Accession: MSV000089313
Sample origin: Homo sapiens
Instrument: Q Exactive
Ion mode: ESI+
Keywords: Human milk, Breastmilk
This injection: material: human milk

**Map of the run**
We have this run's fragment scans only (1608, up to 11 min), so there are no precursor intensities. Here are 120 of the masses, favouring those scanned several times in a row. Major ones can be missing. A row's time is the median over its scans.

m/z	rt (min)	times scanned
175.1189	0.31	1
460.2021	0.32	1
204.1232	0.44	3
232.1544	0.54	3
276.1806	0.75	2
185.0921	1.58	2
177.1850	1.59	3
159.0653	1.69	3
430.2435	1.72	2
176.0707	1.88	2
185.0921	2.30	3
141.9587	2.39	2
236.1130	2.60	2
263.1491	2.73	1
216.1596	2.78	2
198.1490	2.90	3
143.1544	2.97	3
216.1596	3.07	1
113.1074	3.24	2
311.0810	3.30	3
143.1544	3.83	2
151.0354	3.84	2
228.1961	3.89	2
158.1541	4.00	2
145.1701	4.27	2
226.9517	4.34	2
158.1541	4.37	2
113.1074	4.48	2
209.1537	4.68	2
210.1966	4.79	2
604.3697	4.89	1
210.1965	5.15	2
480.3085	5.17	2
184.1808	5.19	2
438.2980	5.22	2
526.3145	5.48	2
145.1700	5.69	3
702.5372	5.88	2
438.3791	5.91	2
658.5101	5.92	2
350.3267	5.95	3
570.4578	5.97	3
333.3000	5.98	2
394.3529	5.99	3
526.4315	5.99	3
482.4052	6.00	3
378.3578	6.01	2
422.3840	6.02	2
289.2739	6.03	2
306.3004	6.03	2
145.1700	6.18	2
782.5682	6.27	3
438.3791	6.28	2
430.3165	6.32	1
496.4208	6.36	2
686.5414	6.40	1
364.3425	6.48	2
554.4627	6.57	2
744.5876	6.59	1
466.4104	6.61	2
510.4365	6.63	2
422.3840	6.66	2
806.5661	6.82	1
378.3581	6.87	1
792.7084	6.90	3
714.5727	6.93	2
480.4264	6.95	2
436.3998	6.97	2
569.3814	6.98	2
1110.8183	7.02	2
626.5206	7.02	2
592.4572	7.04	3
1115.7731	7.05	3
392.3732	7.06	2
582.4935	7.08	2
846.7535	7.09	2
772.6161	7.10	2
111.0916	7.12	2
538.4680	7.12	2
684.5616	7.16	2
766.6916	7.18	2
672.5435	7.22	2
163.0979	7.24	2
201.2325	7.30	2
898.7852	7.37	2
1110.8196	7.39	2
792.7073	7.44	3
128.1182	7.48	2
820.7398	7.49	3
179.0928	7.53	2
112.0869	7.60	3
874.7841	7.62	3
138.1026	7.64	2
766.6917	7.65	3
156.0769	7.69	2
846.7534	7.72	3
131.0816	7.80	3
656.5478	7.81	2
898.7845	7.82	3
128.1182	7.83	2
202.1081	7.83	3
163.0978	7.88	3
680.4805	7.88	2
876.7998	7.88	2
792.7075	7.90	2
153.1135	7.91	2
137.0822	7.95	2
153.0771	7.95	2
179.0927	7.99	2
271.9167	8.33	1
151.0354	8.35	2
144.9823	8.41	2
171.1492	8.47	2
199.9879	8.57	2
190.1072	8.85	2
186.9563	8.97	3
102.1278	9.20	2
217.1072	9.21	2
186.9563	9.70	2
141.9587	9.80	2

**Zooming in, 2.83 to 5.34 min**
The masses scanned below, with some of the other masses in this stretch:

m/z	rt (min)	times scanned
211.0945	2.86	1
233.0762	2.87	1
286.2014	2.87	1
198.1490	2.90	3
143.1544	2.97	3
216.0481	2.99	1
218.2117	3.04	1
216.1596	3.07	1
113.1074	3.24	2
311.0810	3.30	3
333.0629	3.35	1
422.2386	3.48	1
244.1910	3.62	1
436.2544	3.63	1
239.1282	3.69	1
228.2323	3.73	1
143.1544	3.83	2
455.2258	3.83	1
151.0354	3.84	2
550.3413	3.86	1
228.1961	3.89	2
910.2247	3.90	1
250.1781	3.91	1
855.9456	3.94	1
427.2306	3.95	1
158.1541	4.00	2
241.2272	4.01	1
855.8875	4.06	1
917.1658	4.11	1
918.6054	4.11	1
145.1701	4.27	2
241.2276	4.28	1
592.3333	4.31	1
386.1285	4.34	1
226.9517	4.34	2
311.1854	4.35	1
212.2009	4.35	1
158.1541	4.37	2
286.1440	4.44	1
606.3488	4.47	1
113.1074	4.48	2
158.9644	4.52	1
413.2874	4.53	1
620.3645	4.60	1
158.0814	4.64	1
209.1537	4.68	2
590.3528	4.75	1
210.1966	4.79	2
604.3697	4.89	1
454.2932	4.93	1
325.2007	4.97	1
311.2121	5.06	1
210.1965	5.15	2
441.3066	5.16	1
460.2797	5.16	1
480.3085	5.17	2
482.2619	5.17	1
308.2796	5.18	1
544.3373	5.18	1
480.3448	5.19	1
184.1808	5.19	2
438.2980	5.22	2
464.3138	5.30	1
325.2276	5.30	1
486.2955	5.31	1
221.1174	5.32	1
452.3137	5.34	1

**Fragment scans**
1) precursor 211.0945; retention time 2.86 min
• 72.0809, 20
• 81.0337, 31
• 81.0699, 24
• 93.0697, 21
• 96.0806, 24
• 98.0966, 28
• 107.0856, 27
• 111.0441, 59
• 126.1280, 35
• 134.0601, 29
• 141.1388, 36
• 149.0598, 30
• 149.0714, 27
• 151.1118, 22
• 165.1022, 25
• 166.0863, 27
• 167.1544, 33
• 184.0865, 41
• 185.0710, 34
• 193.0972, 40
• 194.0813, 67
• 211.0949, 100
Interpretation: Ion formula C9H16NaO4+; adduct and structure open. Another ion of the same compound would help confirm this. Much of the strong signal is not assigned to this ion.

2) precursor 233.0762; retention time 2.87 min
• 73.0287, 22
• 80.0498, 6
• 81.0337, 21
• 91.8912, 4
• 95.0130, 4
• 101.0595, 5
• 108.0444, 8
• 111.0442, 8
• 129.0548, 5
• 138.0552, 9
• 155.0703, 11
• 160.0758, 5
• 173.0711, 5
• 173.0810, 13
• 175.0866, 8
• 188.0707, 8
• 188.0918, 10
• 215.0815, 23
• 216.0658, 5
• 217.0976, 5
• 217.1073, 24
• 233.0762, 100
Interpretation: By mass alone: 155.0703 C8H11O3+, 129.0548 C6H9O3+, 108.0444 C6H6NO+, 101.0595 C5H9O2+, 95.0130 C5H3O2+, 81.0337 C5H5O+, 80.0498 C5H6N+, 73.0287 C3H5O2+.

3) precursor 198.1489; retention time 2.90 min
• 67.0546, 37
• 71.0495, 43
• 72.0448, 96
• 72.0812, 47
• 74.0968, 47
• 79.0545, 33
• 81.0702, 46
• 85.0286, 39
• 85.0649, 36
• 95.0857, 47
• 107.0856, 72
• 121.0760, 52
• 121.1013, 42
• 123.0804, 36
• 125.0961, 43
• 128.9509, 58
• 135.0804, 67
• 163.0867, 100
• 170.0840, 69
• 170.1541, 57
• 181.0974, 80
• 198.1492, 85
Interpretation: C11H20NO2+; most likely C11H19NO2 as [M+H]+. No structure assigned. Estimated probability 0.79.
Fragment ions: 67.0546 = C5H7+ | 71.0495 = C4H7O+ | 72.0448 = C3H6NO+ | 72.0812 = C4H10N+ | 74.0968 = C4H12N+ | 79.0545 = C6H7+ | 81.0702 = C6H9+ | 85.0286 = C4H5O2+ | 85.0649 = C5H9O+ | 95.0857 = C7H11+ | 107.0856 = C8H11+ loss of C3H9NO2 | 121.1013 = C9H13+ loss of C2H7NO2 | 123.0804 = C8H11O+ loss of C3H9NO | 125.0961 = C8H13O+ loss of C3H7NO | 135.0804 = C9H11O+ | 170.1541 = C10H20NO+ loss of CO | 198.1492 = precursor

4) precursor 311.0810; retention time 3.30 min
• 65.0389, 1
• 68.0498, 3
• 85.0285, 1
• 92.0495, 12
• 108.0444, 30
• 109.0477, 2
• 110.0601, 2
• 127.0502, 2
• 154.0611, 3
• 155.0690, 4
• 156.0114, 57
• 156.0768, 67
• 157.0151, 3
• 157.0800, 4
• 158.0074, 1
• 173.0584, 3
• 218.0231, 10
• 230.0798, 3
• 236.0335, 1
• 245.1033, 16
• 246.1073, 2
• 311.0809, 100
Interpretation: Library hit: Sulfadimethoxine; C12H14N4O4S; [M+H]+; COc1cc(NS(=O)(=O)c2ccc(N)cc2)nc(OC)n1. The isomer Sulfadoxine (COc1ncnc(NS(=O)(=O)c2ccc(N)cc2)c1OC) fits about as well.
Fragment ions: 65.0389 = C5H5+ | 92.0495 = C6H6N+ | 108.0444 = C6H6NO+ | 110.0601 = C6H8NO+ | 127.0502 = C5H7N2O2+ | 154.0611 = C6H8N3O2+ | 156.0114 = C6H6NO2S+ | 156.0768 = C6H10N3O2+ | 218.0231 = C6H8N3O4S+ loss of C6H7N | 245.1033 = C12H13N4O2+ loss of H2O2S | 311.0809 = precursor

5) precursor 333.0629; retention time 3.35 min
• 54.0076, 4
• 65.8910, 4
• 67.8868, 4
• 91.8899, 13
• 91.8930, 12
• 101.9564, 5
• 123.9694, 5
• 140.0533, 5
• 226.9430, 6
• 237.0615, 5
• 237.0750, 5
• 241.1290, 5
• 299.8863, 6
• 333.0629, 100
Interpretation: Comes out with scan 4, and together they fit one molecule, C12H14N4O4S, as [M+H]+ there and [M+Na]+ here. The ion is then C12H14N4NaO4S+.

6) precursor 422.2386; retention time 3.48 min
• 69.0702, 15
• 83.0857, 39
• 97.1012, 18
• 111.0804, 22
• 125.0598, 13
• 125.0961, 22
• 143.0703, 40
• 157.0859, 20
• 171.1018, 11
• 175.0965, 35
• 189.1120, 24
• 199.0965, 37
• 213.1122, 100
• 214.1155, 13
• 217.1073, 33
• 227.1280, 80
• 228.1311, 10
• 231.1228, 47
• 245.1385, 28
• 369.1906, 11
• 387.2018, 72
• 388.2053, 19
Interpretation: Tentative composition C19H36NO9+.
Fragment ions: 69.0702 = C5H9+ | 83.0857 = C6H11+ | 97.1012 = C7H13+ | 111.0804 = C7H11O+ | 125.0598 = C7H9O2+ | 125.0961 = C8H13O+ | 143.0703 = C7H11O3+ | 157.0859 = C8H13O3+ | 171.1018 = C9H15O3+ | 175.0965 = C8H15O4+ | 189.1120 = C9H17O4+ | 199.0965 = C10H15O4+ | 213.1122 = C11H17O4+ | 217.1073 = C10H17O5+ | 227.1280 = C12H19O4+ | 231.1228 = C11H19O5+ | 245.1385 = C12H21O5+ | 369.1906 = C19H29O7+ loss of 2 H2O + NH3 | 387.2018 = C19H31O8+ loss of H2O + NH3

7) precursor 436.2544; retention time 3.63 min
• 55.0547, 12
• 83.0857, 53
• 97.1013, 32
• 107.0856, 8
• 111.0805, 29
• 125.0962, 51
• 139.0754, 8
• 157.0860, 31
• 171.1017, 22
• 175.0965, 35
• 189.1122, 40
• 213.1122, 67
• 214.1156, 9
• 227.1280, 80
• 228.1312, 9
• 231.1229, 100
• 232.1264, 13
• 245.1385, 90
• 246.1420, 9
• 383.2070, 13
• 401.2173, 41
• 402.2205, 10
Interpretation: Tentative composition C20H38NO9+.
Fragment ions: 55.0547 = C4H7+ | 83.0857 = C6H11+ | 97.1013 = C7H13+ | 107.0856 = C8H11+ | 111.0805 = C7H11O+ | 125.0962 = C8H13O+ | 139.0754 = C8H11O2+ | 157.0860 = C8H13O3+ | 171.1017 = C9H15O3+ | 175.0965 = C8H15O4+ | 189.1122 = C9H17O4+ | 213.1122 = C11H17O4+ | 227.1280 = C12H19O4+ | 231.1229 = C11H19O5+ | 245.1385 = C12H21O5+ | 383.2070 = C20H31O7+ loss of 2 H2O + NH3 | 401.2173 = C20H33O8+ loss of H2O + NH3

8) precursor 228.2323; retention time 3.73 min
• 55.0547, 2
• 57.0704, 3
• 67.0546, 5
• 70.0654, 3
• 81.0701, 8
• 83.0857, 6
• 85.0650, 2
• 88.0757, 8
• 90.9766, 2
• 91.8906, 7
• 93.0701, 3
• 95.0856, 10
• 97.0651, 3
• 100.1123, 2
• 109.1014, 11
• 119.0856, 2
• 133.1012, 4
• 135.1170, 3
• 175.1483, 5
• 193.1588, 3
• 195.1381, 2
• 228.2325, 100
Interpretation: Tentative composition C14H30NO+. Estimated probability 0.90.
Structure candidates for C14H29NO [M+H]+, most likely first: Tetradecanamide, CCCCCCCCCCCCCC(N)=O, p=35% | N-methyl-1-(3-methyloxolan-2-yl)octan-1-amine, CCCCCCCC(NC)C1OCCC1C, p=5% | none of these, p=60%
Fragment ions: 55.0547 = C4H7+ | 57.0704 = C4H9+ | 67.0546 = C5H7+ | 70.0654 = C4H8N+ | 81.0701 = C6H9+ | 83.0857 = C6H11+ | 85.0650 = C5H9O+ | 88.0757 = C4H10NO+ | 93.0701 = C7H9+ | 95.0856 = C7H11+ | 97.0651 = C6H9O+ | 100.1123 = C6H14N+ | 109.1014 = C8H13+ | 228.2325 = precursor

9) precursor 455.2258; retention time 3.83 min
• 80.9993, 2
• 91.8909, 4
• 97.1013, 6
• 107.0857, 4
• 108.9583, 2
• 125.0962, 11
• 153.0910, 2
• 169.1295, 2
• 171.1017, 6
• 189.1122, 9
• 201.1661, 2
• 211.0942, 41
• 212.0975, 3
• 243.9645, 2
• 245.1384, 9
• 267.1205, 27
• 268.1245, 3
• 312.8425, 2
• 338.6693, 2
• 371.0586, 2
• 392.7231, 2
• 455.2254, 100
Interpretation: Tentative composition C21H36NaO9+.
Fragment ions: 97.1013 = C7H13+ | 107.0857 = C8H11+ | 125.0962 = C8H13O+ | 153.0910 = C9H13O2+ | 171.1017 = C9H15O3+ | 189.1122 = C9H17O4+ | 211.0942 = C9H16NaO4+ | 245.1384 = C12H21O5+ | 267.1205 = C12H20NaO5+ | 455.2254 = precursor

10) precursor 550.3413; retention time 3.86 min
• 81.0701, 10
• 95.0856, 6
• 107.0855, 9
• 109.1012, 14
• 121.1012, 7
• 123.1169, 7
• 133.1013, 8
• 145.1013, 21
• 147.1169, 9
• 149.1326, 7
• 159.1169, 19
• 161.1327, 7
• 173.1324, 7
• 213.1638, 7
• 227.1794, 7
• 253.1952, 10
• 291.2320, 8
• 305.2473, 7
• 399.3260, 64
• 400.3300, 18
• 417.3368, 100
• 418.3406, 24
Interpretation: Ion formula C27H52NO8S+; adduct and structure open.

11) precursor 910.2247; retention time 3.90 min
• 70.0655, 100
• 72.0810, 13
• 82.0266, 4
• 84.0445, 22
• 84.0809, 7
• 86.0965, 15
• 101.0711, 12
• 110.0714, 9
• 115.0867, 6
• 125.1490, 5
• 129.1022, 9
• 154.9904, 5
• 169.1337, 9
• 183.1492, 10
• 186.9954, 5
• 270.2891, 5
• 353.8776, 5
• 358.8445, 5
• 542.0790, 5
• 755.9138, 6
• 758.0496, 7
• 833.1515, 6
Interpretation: By mass alone: 169.1337 C9H17N2O+, 129.1022 C6H13N2O+, 115.0867 C5H11N2O+, 110.0714 C5H8N3+, 101.0711 C4H9N2O+, 86.0965 C5H12N+, 84.0809 C5H10N+, 84.0445 C4H6NO+, 72.0810 C4H10N+, 70.0655 C4H8N+. Possible markers: 86.0965 (leucine or isoleucine immonium), 84.0445 (glutamate or glutamine fragment), 70.0655 (proline immonium).

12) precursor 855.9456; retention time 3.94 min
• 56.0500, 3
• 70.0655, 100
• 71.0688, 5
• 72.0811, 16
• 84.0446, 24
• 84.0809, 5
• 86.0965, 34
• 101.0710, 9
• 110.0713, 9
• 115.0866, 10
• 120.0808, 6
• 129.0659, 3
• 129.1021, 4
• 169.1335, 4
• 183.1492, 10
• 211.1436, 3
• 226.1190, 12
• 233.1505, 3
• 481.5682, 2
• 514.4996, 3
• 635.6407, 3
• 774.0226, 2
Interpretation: By mass alone: 120.0808 C8H10N+, 115.0866 C5H11N2O+, 110.0713 C5H8N3+, 101.0710 C4H9N2O+, 86.0965 C5H12N+, 84.0809 C5H10N+, 84.0446 C4H6NO+, 72.0811 C4H10N+, 70.0655 C4H8N+. Possible markers: 86.0965 (leucine or isoleucine immonium), 84.0446 (glutamate or glutamine fragment), 70.0655 (proline immonium).

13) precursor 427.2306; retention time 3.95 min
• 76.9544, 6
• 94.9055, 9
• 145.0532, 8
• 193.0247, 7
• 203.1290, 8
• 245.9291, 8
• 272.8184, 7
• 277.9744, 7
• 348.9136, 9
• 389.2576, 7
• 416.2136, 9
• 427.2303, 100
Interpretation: Ion formula C20H36NaO8+; adduct and structure open. Another ion of the same compound would help confirm this.

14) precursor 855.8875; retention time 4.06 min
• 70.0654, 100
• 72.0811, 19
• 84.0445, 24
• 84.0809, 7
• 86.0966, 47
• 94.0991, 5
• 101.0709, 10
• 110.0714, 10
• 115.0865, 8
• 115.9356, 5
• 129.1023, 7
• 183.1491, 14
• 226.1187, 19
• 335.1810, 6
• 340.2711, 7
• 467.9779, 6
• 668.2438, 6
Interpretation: By mass alone: 129.1023 C6H13N2O+, 115.0865 C5H11N2O+, 110.0714 C5H8N3+, 101.0709 C4H9N2O+, 86.0966 C5H12N+, 84.0809 C5H10N+, 84.0445 C4H6NO+, 72.0811 C4H10N+, 70.0654 C4H8N+. Possible markers: 86.0966 (leucine or isoleucine immonium), 84.0445 (glutamate or glutamine fragment), 70.0654 (proline immonium).

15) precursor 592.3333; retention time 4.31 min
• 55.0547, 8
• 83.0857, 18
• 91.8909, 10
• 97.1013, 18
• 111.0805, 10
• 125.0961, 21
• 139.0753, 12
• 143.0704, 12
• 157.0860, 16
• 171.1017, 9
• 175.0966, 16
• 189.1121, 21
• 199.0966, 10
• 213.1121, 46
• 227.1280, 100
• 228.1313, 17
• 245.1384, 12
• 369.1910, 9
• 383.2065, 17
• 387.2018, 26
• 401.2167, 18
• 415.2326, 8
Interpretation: Tentative composition C28H50NO12+.
Fragment ions: 55.0547 = C4H7+ | 83.0857 = C6H11+ | 97.1013 = C7H13+ | 111.0805 = C7H11O+ | 125.0961 = C8H13O+ | 139.0753 = C8H11O2+ | 143.0704 = C7H11O3+ | 157.0860 = C8H13O3+ | 171.1017 = C9H15O3+ | 175.0966 = C8H15O4+ | 189.1121 = C9H17O4+ | 199.0966 = C10H15O4+ | 213.1121 = C11H17O4+ | 227.1280 = C12H19O4+ | 245.1384 = C12H21O5+ | 369.1910 = C19H29O7+ | 383.2065 = C20H31O7+ | 387.2018 = C19H31O8+ | 401.2167 = C20H33O8+ | 415.2326 = C21H35O8+

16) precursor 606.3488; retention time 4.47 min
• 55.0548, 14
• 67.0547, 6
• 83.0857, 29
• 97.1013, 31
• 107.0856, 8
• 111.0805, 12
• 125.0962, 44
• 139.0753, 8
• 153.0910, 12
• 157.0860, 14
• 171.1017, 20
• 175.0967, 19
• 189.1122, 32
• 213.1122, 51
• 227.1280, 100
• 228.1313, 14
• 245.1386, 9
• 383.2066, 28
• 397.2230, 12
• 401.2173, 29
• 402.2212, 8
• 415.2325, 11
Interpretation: Tentative composition C29H52NO12+.
Fragment ions: 55.0548 = C4H7+ | 67.0547 = C5H7+ | 83.0857 = C6H11+ | 97.1013 = C7H13+ | 107.0856 = C8H11+ | 111.0805 = C7H11O+ | 125.0962 = C8H13O+ | 139.0753 = C8H11O2+ | 153.0910 = C9H13O2+ | 157.0860 = C8H13O3+ | 171.1017 = C9H15O3+ | 175.0967 = C8H15O4+ | 189.1122 = C9H17O4+ | 213.1122 = C11H17O4+ | 227.1280 = C12H19O4+ | 245.1386 = C12H21O5+ | 383.2066 = C20H31O7+ | 397.2230 = C21H33O7+ | 401.2173 = C20H33O8+ | 415.2325 = C21H35O8+

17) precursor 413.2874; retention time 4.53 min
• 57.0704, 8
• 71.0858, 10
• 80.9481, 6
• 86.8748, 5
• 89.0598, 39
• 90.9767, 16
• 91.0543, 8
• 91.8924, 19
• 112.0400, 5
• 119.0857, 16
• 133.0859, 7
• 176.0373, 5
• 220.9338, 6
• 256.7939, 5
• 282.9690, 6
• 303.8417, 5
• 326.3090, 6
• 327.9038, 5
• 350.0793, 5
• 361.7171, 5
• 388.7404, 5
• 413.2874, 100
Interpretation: Ion formula C21H42NaO6+; adduct and structure open. Another ion of the same compound would help confirm this.

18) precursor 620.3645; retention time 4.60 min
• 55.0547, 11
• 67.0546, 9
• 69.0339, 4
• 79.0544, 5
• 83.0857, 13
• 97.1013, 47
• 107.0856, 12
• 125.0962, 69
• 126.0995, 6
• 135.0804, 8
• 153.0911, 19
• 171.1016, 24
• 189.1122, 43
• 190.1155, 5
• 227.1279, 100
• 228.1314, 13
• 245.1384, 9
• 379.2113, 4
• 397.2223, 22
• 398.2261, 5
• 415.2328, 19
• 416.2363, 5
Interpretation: Tentative composition C30H54NO12+.
Fragment ions: 55.0547 = C4H7+ | 67.0546 = C5H7+ | 69.0339 = C4H5O+ | 79.0544 = C6H7+ | 83.0857 = C6H11+ | 97.1013 = C7H13+ | 107.0856 = C8H11+ | 125.0962 = C8H13O+ | 135.0804 = C9H11O+ | 153.0911 = C9H13O2+ | 171.1016 = C9H15O3+ | 189.1122 = C9H17O4+ | 227.1279 = C12H19O4+ | 245.1384 = C12H21O5+ | 397.2223 = C21H33O7+ | 415.2328 = C21H35O8+

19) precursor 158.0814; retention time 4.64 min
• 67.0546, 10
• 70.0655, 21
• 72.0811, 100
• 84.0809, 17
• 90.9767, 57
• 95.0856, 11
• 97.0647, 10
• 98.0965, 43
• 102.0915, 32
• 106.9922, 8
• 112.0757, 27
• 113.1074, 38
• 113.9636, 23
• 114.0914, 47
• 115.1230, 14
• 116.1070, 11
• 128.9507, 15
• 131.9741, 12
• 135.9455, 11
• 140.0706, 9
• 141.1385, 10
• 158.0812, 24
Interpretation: C7H12NO3+; most likely C7H11NO3 as [M+H]+. No structure assigned. Estimated probability 0.79.
Fragment ions: 67.0546 = C5H7+ loss of C2H5NO3 | 70.0655 = C4H8N+ loss of C3H4O3 | 72.0811 = C4H10N+ loss of C3H2O3 | 84.0809 = C5H10N+ loss of C2H2O3 | 97.0647 = C6H9O+ loss of CH3NO2 | 102.0915 = C5H12NO+ loss of C2O2 | 112.0757 = C6H10NO+ loss of CH2O2 | 114.0914 = C6H12NO+ loss of CO2 | 140.0706 = C7H10NO2+ loss of H2O | 158.0812 = precursor

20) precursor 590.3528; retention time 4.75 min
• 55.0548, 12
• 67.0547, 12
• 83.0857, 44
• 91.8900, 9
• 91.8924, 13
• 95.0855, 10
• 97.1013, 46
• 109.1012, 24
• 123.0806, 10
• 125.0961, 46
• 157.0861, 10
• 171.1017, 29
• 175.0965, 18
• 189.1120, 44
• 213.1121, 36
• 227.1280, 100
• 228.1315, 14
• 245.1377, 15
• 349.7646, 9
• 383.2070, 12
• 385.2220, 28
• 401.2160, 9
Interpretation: Tentative composition C29H52NO11+.
Fragment ions: 55.0548 = C4H7+ | 67.0547 = C5H7+ | 83.0857 = C6H11+ | 95.0855 = C7H11+ | 97.1013 = C7H13+ | 109.1012 = C8H13+ | 123.0806 = C8H11O+ | 125.0961 = C8H13O+ | 157.0861 = C8H13O3+ | 171.1017 = C9H15O3+ | 175.0965 = C8H15O4+ | 189.1120 = C9H17O4+ | 213.1121 = C11H17O4+ | 227.1280 = C12H19O4+ | 245.1377 = C12H21O5+ | 383.2070 = C20H31O7+ | 385.2220 = C20H33O7+ | 401.2160 = C20H33O8+

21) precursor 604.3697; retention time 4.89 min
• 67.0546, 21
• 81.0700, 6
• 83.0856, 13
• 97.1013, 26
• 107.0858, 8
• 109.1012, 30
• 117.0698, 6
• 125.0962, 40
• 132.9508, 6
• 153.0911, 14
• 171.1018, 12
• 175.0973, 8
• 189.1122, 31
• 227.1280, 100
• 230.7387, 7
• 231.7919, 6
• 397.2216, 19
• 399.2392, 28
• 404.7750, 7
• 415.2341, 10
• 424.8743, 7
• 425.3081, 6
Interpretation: Tentative composition C30H54NO11+.
Fragment ions: 67.0546 = C5H7+ | 81.0700 = C6H9+ | 83.0856 = C6H11+ | 97.1013 = C7H13+ | 107.0858 = C8H11+ | 109.1012 = C8H13+ | 117.0698 = C9H9+ | 125.0962 = C8H13O+ | 153.0911 = C9H13O2+ | 171.1018 = C9H15O3+ | 175.0973 = C8H15O4+ | 189.1122 = C9H17O4+ | 227.1280 = C12H19O4+ | 397.2216 = C21H33O7+ | 399.2392 = C21H35O7+ | 415.2341 = C21H35O8+

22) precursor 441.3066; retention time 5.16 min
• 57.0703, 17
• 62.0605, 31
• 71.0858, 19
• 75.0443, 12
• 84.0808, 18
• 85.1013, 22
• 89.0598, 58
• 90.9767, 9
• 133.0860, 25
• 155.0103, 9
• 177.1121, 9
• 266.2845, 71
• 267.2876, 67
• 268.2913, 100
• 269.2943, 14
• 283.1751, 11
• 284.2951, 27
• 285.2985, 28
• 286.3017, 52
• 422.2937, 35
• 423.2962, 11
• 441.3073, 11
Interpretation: By mass alone: 133.0860 C6H13O3+, 89.0598 C4H9O2+, 85.1013 C6H13+, 84.0808 C5H10N+, 75.0443 C3H7O2+, 71.0858 C5H11+, 62.0605 C2H8NO+, 57.0703 C4H9+. Possible markers: 133.0860 (polyethylene glycol unit), 89.0598 (polyethylene glycol unit), 84.0808 (lysine or pipecolate immonium).

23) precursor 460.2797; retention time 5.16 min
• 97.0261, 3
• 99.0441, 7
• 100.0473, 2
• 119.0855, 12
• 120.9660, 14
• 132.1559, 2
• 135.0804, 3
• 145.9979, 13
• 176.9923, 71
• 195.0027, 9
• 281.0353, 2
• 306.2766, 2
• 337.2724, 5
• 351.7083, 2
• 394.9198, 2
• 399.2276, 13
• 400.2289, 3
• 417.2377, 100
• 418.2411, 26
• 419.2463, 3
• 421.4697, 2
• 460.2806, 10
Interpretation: Tentatively the lipid LPE O-16:1 (C21H44NO6P, [M+Na]+). Estimated probability 0.53.
Fragment ions: 99.0441 = C5H7O2+ | 119.0855 = C9H11+ | 145.9979 = C2H6NNaO3P+ | 176.9923 = C3H7NaO5P+ | 195.0027 = C3H9NaO6P+ | 337.2724 = C19H38NaO3+ | 399.2276 = C19H37NaO5P+ loss of C2H7NO | 417.2377 = C19H39NaO6P+ loss of C2H5N | 460.2806 = precursor

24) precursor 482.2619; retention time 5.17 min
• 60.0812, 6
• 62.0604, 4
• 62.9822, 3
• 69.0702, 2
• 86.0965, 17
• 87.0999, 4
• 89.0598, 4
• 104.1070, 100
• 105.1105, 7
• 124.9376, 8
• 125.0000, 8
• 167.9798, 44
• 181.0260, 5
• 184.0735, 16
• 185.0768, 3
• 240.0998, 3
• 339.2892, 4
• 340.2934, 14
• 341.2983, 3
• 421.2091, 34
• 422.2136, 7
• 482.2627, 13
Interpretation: Appears at about the same time as scan 23, and the two masses fit one molecule, C21H44NO6P, as [M+Na]+ there and [M+2Na-H]+ here. From this scan alone: By mass alone: 104.1070 C5H14NO+, 86.0965 C5H12N+, 60.0812 C3H10N+. Possible markers: 104.1070 (choline).

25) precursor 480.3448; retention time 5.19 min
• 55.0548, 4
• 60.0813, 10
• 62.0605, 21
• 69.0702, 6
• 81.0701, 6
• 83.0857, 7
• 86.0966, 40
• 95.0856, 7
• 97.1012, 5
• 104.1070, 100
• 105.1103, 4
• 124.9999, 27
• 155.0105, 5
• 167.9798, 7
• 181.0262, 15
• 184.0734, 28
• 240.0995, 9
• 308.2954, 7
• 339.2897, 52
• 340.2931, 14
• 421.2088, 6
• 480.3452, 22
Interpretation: C24H51NO6P+; most likely C24H50NO6P as [M+H]+. No structure assigned. Estimated probability 0.92.
Fragment ions: 60.0813 = C3H10N+ | 62.0605 = C2H8NO+ | 69.0702 = C5H9+ | 81.0701 = C6H9+ | 83.0857 = C6H11+ | 86.0966 = C5H12N+ | 95.0856 = C7H11+ | 97.1012 = C7H13+ | 104.1070 = C5H14NO+ | 124.9999 = C2H6O4P+ | 155.0105 = C3H8O5P+ | 181.0262 = C5H10O5P+ | 184.0734 = C5H15NO4P+ | 240.0995 = C8H19NO5P+ | 308.2954 = C20H38NO+ | 339.2897 = C21H39O3+ | 480.3452 = precursor

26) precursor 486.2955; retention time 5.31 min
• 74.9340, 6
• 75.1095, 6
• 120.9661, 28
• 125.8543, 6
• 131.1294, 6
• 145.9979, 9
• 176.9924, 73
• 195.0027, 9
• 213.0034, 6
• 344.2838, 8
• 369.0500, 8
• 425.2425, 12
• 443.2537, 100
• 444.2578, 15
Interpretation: Likely the lipid LPE O-18:2 (C23H46NO6P, [M+Na]+). Estimated probability 0.89.
Fragment ions: 145.9979 = C2H6NNaO3P+ | 176.9924 = C3H7NaO5P+ | 195.0027 = C3H9NaO6P+ | 425.2425 = C21H39NaO5P+ loss of C2H7NO | 443.2537 = C21H41NaO6P+ loss of C2H5N

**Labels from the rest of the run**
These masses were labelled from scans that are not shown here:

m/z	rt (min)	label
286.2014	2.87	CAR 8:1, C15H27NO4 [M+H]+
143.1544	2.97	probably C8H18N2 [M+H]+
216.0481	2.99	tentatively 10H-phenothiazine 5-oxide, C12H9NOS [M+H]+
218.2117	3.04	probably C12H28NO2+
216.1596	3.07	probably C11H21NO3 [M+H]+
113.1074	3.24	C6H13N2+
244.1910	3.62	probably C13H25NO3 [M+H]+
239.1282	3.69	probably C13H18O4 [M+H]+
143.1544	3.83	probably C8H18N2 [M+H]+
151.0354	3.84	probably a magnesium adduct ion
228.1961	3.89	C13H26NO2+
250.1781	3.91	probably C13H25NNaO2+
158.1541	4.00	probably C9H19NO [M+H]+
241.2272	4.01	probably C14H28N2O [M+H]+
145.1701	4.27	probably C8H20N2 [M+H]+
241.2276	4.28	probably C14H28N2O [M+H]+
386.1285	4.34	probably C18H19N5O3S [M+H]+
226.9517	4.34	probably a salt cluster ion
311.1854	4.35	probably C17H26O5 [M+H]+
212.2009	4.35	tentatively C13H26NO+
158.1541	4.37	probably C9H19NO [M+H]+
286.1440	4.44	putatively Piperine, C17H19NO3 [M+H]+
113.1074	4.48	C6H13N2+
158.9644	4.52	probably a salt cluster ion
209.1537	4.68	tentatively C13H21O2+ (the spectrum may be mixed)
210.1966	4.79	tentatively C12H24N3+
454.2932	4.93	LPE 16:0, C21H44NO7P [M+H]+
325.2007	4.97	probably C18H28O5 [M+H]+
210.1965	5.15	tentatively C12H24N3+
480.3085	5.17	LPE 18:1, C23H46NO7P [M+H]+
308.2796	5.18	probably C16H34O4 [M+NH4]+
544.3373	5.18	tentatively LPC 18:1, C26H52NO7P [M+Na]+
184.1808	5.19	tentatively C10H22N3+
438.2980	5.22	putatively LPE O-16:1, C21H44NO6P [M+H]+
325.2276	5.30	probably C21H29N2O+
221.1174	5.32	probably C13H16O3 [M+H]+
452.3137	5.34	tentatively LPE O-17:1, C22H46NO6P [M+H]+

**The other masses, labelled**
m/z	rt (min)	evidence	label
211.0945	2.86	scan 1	probably C9H16NaO4+ (the spectrum may be mixed)
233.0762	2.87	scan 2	unlabelled
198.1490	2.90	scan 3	probably C11H19NO2 [M+H]+
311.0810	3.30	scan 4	putatively Sulfadimethoxine or an isomer, C12H14N4O4S [M+H]+, often an added standard
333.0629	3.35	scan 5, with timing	probably [M+Na]+ of the molecule that gives 311.0810 (putatively Sulfadimethoxine or an isomer), often an added standard
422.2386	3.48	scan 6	tentatively C19H36NO9+
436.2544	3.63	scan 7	tentatively C20H38NO9+
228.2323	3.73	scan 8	tentatively C14H30NO+
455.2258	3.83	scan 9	tentatively C21H36NaO9+
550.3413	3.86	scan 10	probably C27H52NO8S+
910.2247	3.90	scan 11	unlabelled
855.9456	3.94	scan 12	unlabelled
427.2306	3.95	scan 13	probably C20H36NaO8+
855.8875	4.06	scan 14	unlabelled
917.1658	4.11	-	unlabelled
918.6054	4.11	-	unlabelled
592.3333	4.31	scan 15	tentatively C28H50NO12+
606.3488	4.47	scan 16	tentatively C29H52NO12+
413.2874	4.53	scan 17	probably C21H42NaO6+
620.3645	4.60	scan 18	tentatively C30H54NO12+
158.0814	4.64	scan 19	probably C7H11NO3 [M+H]+
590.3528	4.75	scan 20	tentatively C29H52NO11+
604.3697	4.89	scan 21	tentatively C30H54NO11+
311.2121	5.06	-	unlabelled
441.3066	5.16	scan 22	unlabelled
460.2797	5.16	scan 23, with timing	probably [M+Na]+ of the molecule that gives 438.2980 (putatively LPE O-16:1)
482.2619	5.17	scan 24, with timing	probably [M+2Na-H]+ of the molecule that gives 438.2980 (putatively LPE O-16:1)
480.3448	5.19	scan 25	probably C24H50NO6P [M+H]+
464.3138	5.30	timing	probably [M+H]+ of the molecule that gives 486.2955 (likely LPE O-18:2)
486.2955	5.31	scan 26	likely LPE O-18:2, C23H46NO6P [M+Na]+

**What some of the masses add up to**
- At 3.30 min, 2 masses probably come from one molecule, putatively Sulfadimethoxine or an isomer (C12H14N4O4S), often an added standard: 311.0810 [M+H]+ and 333.0629 [M+Na]+.
- At 5.22 min, 3 masses probably come from one molecule, putatively LPE O-16:1 (C21H44NO6P): 438.2980 [M+H]+, 460.2797 [M+Na]+ and 482.2619 [M+2Na-H]+.
- At 5.31 min, 2 masses probably come from one molecule, likely LPE O-18:2 (C23H46NO6P): 486.2955 [M+Na]+ and 464.3138 [M+H]+.